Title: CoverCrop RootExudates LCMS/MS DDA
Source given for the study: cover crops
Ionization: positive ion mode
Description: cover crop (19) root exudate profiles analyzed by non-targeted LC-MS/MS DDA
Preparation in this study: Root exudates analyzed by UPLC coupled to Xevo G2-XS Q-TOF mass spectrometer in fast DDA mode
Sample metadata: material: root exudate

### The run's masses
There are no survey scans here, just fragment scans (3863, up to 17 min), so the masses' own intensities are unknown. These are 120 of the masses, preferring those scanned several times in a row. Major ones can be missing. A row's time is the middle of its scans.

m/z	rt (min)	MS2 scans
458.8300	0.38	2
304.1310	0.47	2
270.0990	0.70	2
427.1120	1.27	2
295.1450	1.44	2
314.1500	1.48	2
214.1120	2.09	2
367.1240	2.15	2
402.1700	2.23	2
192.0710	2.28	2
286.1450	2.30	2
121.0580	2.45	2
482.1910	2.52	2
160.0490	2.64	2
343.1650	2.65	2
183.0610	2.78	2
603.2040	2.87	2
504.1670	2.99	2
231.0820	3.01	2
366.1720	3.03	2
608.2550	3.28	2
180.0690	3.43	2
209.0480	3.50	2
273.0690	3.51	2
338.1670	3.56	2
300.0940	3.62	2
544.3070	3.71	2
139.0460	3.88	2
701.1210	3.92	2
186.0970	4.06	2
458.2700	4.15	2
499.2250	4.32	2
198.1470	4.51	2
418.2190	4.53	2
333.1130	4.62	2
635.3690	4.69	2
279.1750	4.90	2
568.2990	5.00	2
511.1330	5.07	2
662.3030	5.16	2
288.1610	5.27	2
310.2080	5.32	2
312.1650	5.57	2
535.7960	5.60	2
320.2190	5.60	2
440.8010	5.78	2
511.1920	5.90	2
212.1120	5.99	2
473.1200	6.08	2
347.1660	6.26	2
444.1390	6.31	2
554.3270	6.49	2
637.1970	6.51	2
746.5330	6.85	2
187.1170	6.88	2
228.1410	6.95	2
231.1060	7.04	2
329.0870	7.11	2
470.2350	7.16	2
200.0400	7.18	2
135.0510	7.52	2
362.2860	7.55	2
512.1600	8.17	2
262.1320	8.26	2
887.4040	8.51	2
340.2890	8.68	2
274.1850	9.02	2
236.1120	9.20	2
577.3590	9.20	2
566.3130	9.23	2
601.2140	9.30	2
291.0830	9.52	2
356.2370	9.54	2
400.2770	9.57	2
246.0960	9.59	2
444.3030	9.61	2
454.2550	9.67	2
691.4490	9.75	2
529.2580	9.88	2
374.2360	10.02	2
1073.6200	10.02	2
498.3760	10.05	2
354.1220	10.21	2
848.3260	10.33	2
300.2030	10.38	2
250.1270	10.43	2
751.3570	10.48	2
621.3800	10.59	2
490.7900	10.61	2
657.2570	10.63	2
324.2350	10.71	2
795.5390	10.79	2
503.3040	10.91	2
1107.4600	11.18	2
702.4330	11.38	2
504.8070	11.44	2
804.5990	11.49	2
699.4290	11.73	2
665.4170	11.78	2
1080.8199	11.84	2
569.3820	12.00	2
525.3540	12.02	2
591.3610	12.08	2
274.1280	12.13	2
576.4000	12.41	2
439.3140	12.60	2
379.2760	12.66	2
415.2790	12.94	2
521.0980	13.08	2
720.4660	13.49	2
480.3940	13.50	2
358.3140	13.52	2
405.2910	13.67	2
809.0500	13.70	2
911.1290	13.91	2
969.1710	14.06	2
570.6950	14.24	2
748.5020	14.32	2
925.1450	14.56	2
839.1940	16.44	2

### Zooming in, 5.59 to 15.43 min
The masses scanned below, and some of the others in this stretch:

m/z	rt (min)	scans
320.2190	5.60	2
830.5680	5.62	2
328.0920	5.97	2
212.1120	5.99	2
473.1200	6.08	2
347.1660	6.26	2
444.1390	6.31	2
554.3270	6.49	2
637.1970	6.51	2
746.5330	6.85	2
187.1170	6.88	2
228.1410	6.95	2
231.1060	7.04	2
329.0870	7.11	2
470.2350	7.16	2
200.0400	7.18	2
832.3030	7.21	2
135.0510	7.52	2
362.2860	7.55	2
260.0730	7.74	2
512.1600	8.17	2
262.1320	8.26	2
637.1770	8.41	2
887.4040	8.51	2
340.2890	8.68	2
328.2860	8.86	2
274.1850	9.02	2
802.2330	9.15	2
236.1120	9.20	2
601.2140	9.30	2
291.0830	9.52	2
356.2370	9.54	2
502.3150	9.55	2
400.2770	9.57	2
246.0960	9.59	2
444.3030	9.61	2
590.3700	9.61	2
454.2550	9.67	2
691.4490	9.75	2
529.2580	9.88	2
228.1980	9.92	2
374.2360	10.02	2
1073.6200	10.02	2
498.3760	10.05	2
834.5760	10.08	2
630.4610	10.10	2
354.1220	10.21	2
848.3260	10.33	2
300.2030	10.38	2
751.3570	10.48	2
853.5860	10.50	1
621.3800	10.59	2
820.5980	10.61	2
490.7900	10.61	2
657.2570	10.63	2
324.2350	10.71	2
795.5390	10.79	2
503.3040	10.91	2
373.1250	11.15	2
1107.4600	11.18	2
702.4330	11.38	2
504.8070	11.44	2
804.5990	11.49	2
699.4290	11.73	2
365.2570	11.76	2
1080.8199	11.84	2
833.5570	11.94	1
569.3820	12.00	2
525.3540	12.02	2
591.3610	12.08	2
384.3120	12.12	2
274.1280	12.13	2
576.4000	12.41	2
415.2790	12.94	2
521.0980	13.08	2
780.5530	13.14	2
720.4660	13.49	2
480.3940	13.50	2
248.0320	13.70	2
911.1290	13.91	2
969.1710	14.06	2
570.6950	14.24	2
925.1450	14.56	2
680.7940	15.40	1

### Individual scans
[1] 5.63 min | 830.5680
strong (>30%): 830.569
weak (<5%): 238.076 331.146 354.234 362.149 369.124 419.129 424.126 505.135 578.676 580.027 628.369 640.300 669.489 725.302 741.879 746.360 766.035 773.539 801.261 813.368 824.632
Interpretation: Best ion formula, uncertain: C48H81NO8P+.

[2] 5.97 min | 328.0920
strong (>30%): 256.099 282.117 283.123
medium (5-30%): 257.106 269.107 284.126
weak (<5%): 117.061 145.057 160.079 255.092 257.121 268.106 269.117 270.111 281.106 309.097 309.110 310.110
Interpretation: Likely metal adduct ion. Confidence 0.52.

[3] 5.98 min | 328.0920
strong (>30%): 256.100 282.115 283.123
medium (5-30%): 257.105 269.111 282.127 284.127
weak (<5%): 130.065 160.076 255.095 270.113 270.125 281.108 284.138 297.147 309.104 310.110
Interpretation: Likely metal adduct ion. Confidence 0.52.

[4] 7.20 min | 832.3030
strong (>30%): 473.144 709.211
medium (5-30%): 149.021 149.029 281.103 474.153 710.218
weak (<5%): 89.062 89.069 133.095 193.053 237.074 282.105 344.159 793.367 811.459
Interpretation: Best ion formula, uncertain: C40H50NO18+. Confidence 0.82.
Peak assignments: 474.153 = C27H24NO7+; 473.144 = C24H25O10+; 281.103 = C14H17O6+; 237.074 = C12H13O5+

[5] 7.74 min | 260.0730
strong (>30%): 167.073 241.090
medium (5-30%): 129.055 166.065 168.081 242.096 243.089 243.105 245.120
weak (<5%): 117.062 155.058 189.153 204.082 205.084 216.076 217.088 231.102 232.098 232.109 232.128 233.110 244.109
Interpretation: Reads as calcium adduct ion (CaC14H15NNa+). Confidence 0.56.

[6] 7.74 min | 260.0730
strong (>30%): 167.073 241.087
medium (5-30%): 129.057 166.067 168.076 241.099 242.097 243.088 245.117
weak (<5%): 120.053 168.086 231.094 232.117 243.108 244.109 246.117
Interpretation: Reads as calcium adduct ion (CaC14H15NNa+). Confidence 0.56.

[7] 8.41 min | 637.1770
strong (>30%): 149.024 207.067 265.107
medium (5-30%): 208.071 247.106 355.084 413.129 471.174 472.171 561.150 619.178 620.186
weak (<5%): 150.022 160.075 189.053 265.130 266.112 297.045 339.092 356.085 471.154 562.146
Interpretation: Best ion formula, uncertain: C29H33O16+. Confidence 0.55.
Peak assignments: 561.150 = C23H29O16+ (loss of C6H4); 471.154 = C21H27O12+ (loss of C8H6O4); 413.129 = C15H25O13+; 265.107 = C14H17O5+; 207.067 = C11H11O4+; 149.024 = C8H5O3+

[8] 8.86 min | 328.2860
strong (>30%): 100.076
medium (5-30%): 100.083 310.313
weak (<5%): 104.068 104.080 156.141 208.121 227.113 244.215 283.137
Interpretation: Likely formula C19H37NO3 ([M+H]+, ion C19H38NO3+). Confidence 0.78.
Peak assignments: 100.076 = C5H10NO+
Candidates for C19H37NO3 [M+H]+, with the chance of each: 2-(tetradecanoylamino)pentanoic acid, CCCCCCCCCCCCCC(=O)NC(CCC)C(=O)O: 0.05; 4-hydroxy-1-tetradecylpyrrolidine-2-carboxylic acid, CCCCCCCCCCCCCCN1CC(O)CC1C(=O)O: 0.04; Val-C14:0, CCCCCCCCCCCCCC(=O)NC(C(=O)O)C(C)C: 0.03; something else: 0.88

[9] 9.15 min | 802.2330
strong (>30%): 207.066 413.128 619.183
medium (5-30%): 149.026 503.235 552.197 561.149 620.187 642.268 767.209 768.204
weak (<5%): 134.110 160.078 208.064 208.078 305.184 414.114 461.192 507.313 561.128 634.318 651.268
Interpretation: Likely formula C41H36O16 ([M+NH4]+, ion C41H40NO16+). Confidence 0.71. Likely class: Carboxylic acids and derivatives.
Peak assignments: 619.183 = C33H31O12+ (loss of C8H9NO4); 561.128 = C26H25O14+; 503.235 = C38H31O+; 414.114 = C28H16NO3+; 413.128 = C15H25O13+; 208.078 = C14H10NO+; 207.066 = C11H11O4+

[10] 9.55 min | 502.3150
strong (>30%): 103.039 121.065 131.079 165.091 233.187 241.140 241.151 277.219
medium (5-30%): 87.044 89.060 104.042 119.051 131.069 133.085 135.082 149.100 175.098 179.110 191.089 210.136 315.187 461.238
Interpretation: Best ion formula, uncertain: C29H44NO6+. This spectrum alone may not be enough to confirm it.

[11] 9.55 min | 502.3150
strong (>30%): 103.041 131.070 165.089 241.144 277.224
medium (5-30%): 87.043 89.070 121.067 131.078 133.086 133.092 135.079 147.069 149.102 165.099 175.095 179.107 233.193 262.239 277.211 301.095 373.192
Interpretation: Best ion formula, uncertain: C29H44NO6+. This spectrum alone may not be enough to confirm it. Confidence 0.58.
Peak assignments: 262.239 = C14H32NO3+; 241.144 = C13H21O4+; 179.107 = C11H15O2+; 175.095 = C8H15O4+; 135.079 = C9H11O+; 131.070 = C6H11O3+; 87.043 = C4H7O2+

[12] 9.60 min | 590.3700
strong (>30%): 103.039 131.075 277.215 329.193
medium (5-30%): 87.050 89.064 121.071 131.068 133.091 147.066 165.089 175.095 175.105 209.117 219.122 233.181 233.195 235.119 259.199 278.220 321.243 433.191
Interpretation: Best ion formula, uncertain: C33H52NO8+. Confidence 0.57.
Peak assignments: 329.193 = C17H29O6+; 321.243 = C20H33O3+; 277.215 = C18H29O2+; 235.119 = C10H19O6+; 219.122 = C10H19O5+; 209.117 = C12H17O3+; 175.095 = C8H15O4+; 147.066 = C6H11O4+; 103.039 = C4H7O3+

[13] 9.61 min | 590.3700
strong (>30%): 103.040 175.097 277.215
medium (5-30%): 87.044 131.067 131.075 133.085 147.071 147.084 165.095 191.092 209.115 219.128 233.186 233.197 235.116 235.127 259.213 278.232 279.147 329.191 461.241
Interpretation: Best ion formula, uncertain: C33H52NO8+. Confidence 0.60.
Peak assignments: 278.232 = C14H32NO4+; 277.215 = C18H29O2+; 235.116 = C10H19O6+; 191.092 = C8H15O5+; 175.097 = C8H15O4+; 103.040 = C4H7O3+; 87.044 = C4H7O2+

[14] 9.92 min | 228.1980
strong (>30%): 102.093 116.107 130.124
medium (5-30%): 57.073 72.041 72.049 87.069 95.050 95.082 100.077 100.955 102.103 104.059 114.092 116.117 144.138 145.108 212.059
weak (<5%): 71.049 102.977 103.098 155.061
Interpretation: Best ion formula, uncertain: C13H26NO2+. This scan alone may not settle the call. Confidence 0.65.
Peak assignments: 144.138 = C8H18NO+ (loss of C5H8O); 130.124 = C7H16NO+ (loss of C6H10O); 116.107 = C6H14NO+ (loss of C7H12O); 114.092 = C6H12NO+ (loss of C7H14O); 102.093 = C5H12NO+ (loss of C8H14O); 95.050 = C6H7O+

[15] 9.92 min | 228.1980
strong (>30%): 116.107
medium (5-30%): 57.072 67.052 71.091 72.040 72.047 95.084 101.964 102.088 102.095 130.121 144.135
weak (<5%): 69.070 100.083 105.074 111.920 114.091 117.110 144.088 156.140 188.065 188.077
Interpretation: Best ion formula, uncertain: C13H26NO2+. Confidence 0.54.
Peak assignments: 130.121 = C7H16NO+ (loss of C6H10O); 116.107 = C6H14NO+ (loss of C7H12O); 114.091 = C6H12NO+ (loss of C7H14O); 95.084 = C7H11+ (loss of C6H15NO2); 69.070 = C5H9+ (loss of C8H17NO2)

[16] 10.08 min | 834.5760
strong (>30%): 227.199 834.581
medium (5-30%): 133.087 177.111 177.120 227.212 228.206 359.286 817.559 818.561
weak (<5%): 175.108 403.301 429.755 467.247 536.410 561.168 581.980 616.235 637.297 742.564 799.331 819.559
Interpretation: [M+NH4]+ of C40H80O16; a weak lead is CCCCCCCCCCCC(=O)OCCOCCOCCOCCOCCOCCOCCOCCOCCOCCOCCOCCOCCOCCO or something close to it. Confidence 0.69. Likely class: Fatty Acyls. This scan alone may not settle the call.
Peak assignments: 834.581 = C40H84NO16+ (precursor); 817.559 = C40H81O16+ (loss of NH3); 227.199 = C14H27O2+; 177.111 = C8H17O4+; 133.087 = C6H13O3+

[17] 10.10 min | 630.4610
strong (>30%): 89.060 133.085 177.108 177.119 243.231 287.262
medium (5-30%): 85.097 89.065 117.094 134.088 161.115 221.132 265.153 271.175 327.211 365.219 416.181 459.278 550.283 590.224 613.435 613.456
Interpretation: Best ion formula, uncertain: C34H64NO9+. Confidence 0.54.
Peak assignments: 613.435 = C34H61O9+ (loss of NH3); 365.219 = C17H33O8+; 327.211 = C25H27+; 243.231 = C15H31O2+; 221.132 = C17H17+

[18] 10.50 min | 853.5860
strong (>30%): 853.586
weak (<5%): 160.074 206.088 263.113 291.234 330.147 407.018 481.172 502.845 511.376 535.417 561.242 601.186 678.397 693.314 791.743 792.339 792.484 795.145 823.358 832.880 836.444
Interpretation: Best ion formula, uncertain: C42H86NaO15+. This ion alone may not settle the call.

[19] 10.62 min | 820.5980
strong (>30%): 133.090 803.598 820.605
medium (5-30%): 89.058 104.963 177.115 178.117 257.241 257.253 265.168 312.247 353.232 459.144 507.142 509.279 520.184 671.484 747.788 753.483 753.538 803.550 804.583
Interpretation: Best ion formula, uncertain: C40H86NO15+. This scan alone may not settle the call.

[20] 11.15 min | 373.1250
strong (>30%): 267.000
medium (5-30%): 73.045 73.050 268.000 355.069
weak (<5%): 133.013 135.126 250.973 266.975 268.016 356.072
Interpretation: Likely siloxane background ion. Confidence 0.95.

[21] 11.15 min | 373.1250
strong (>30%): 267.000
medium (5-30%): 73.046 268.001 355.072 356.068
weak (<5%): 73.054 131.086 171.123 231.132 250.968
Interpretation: Likely siloxane background ion. Confidence 0.95.

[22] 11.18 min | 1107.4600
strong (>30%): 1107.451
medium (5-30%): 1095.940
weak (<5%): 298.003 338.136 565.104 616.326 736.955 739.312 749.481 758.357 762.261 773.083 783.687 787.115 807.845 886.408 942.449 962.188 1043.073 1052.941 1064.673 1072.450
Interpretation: Best ion formula, uncertain: C52H76NaO24+. Confidence 0.79.

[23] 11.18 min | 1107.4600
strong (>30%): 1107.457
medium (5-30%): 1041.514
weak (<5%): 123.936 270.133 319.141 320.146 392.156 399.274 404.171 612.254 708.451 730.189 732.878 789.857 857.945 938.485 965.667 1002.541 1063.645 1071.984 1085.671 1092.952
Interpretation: Best ion formula, uncertain: C52H76NaO24+. This scan alone may not settle the call.

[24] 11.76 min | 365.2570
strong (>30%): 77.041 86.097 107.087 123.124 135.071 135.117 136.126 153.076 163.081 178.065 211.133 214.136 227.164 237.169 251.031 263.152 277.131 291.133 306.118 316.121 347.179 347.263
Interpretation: Best ion formula, uncertain: C24H33N2O+.

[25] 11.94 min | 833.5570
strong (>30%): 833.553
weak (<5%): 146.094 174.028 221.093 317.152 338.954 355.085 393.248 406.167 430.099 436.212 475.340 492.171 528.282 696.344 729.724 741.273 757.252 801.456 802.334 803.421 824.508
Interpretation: Best ion formula, uncertain: C42H82NaO14+. This ion alone may not settle the call.

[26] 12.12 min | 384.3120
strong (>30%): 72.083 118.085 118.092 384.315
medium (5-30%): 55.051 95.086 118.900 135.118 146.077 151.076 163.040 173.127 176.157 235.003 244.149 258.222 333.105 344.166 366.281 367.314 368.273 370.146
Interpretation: Best ion formula, uncertain: C22H42NO4+. Some main peaks are unassigned, so the spectrum may be mixed.

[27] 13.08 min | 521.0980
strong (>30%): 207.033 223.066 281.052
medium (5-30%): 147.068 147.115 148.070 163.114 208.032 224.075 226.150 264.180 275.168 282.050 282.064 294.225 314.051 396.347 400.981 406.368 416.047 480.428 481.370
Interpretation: Likely siloxane background ion. Confidence 0.95.

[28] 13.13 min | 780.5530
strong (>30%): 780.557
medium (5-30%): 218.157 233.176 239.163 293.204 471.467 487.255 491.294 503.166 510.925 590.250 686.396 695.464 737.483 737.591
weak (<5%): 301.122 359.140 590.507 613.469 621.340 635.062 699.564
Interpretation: Best ion formula, uncertain: C42H80NNaO8P+. This ion alone may not settle the call.

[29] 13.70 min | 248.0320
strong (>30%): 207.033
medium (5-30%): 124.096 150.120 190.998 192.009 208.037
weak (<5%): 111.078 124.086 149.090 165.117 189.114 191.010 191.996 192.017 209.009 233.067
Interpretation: Likely siloxane background ion. Confidence 0.95.

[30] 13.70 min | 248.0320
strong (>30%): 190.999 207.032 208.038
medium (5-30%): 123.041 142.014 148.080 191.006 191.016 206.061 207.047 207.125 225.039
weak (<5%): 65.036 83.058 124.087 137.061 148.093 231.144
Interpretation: Likely siloxane background ion. Confidence 0.95.

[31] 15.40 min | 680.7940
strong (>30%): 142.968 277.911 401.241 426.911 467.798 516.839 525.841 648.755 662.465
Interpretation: Likely inorganic or metal-containing ion. Confidence 0.65.

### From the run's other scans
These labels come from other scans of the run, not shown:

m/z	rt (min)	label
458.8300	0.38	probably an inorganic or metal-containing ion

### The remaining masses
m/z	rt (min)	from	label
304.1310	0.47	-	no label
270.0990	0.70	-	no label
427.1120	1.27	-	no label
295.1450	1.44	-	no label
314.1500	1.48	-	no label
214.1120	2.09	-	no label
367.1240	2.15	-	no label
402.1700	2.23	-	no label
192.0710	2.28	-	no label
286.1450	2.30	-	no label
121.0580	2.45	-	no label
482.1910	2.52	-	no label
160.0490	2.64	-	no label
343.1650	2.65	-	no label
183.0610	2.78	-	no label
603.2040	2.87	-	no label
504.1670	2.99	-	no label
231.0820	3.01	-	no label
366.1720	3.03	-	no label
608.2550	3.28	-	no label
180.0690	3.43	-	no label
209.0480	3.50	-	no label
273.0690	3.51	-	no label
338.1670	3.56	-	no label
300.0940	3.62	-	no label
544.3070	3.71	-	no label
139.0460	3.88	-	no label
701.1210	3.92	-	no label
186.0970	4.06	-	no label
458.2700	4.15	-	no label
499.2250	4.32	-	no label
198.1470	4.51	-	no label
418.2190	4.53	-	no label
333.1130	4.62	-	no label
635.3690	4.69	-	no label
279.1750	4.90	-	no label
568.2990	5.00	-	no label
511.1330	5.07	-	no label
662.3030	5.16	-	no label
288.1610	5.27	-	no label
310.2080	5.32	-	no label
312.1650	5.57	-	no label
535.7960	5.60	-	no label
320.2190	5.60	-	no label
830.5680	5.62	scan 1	tentatively C48H81NO8P+
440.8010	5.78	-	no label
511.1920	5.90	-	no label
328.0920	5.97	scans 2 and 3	probably a metal adduct ion
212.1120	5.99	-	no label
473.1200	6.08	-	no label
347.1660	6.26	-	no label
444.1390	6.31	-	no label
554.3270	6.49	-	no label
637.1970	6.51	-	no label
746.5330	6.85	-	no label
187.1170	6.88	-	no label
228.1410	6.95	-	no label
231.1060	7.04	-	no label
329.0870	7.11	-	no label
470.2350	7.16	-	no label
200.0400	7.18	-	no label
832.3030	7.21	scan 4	tentatively C40H50NO18+
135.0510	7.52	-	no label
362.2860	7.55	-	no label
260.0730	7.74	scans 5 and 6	probably a calcium adduct ion
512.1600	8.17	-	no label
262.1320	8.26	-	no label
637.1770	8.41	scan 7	tentatively C29H33O16+
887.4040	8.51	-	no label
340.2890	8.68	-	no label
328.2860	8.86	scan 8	probably C19H37NO3 [M+H]+
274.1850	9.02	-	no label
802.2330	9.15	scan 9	probably C41H36O16 [M+NH4]+
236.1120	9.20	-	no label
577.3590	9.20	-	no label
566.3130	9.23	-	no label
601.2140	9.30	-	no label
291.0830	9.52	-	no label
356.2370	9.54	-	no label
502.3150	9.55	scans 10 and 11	tentatively C29H44NO6+
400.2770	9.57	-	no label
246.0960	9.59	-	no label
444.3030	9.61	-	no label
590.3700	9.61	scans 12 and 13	tentatively C33H52NO8+
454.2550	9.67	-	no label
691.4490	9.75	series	likely an ethoxylated polymer, one of a series 44.026 Da apart in neutral mass
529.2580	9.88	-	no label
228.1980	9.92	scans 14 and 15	tentatively C13H26NO2+
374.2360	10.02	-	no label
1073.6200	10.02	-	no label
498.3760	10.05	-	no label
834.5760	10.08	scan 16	tentatively CCCCCCCCCCCC(=O)OCCOCCOCCOCCOCCOCCOCCOCCOCCOCCOCCOCCOCCOCCO or an isomer, C40H80O16 [M+NH4]+, usually a lab contaminant
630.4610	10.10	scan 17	tentatively C34H64NO9+
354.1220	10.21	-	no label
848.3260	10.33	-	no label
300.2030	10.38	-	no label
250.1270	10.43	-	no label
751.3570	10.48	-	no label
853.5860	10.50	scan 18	tentatively C42H86NaO15+
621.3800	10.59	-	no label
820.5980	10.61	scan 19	tentatively C40H86NO15+
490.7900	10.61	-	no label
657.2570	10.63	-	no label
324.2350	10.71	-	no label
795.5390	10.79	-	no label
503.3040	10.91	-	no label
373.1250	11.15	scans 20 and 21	probably a siloxane background ion
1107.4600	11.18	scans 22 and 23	tentatively C52H76NaO24+
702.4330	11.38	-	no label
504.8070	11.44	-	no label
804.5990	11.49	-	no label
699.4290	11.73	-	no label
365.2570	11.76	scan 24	tentatively C24H33N2O+
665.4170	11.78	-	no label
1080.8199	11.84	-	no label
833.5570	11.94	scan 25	tentatively C42H82NaO14+
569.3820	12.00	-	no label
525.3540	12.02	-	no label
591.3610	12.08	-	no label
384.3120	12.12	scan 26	tentatively C22H42NO4+ (the spectrum may be mixed)
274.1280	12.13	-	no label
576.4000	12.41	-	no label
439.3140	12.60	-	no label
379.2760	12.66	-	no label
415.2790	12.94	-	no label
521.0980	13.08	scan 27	probably a siloxane background ion
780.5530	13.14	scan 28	tentatively C42H80NNaO8P+
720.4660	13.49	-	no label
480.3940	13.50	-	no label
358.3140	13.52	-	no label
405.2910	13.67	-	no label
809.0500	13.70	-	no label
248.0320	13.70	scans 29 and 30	probably a siloxane background ion
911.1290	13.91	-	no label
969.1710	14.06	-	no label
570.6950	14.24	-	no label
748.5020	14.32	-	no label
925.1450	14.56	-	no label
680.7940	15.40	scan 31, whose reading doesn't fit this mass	no label
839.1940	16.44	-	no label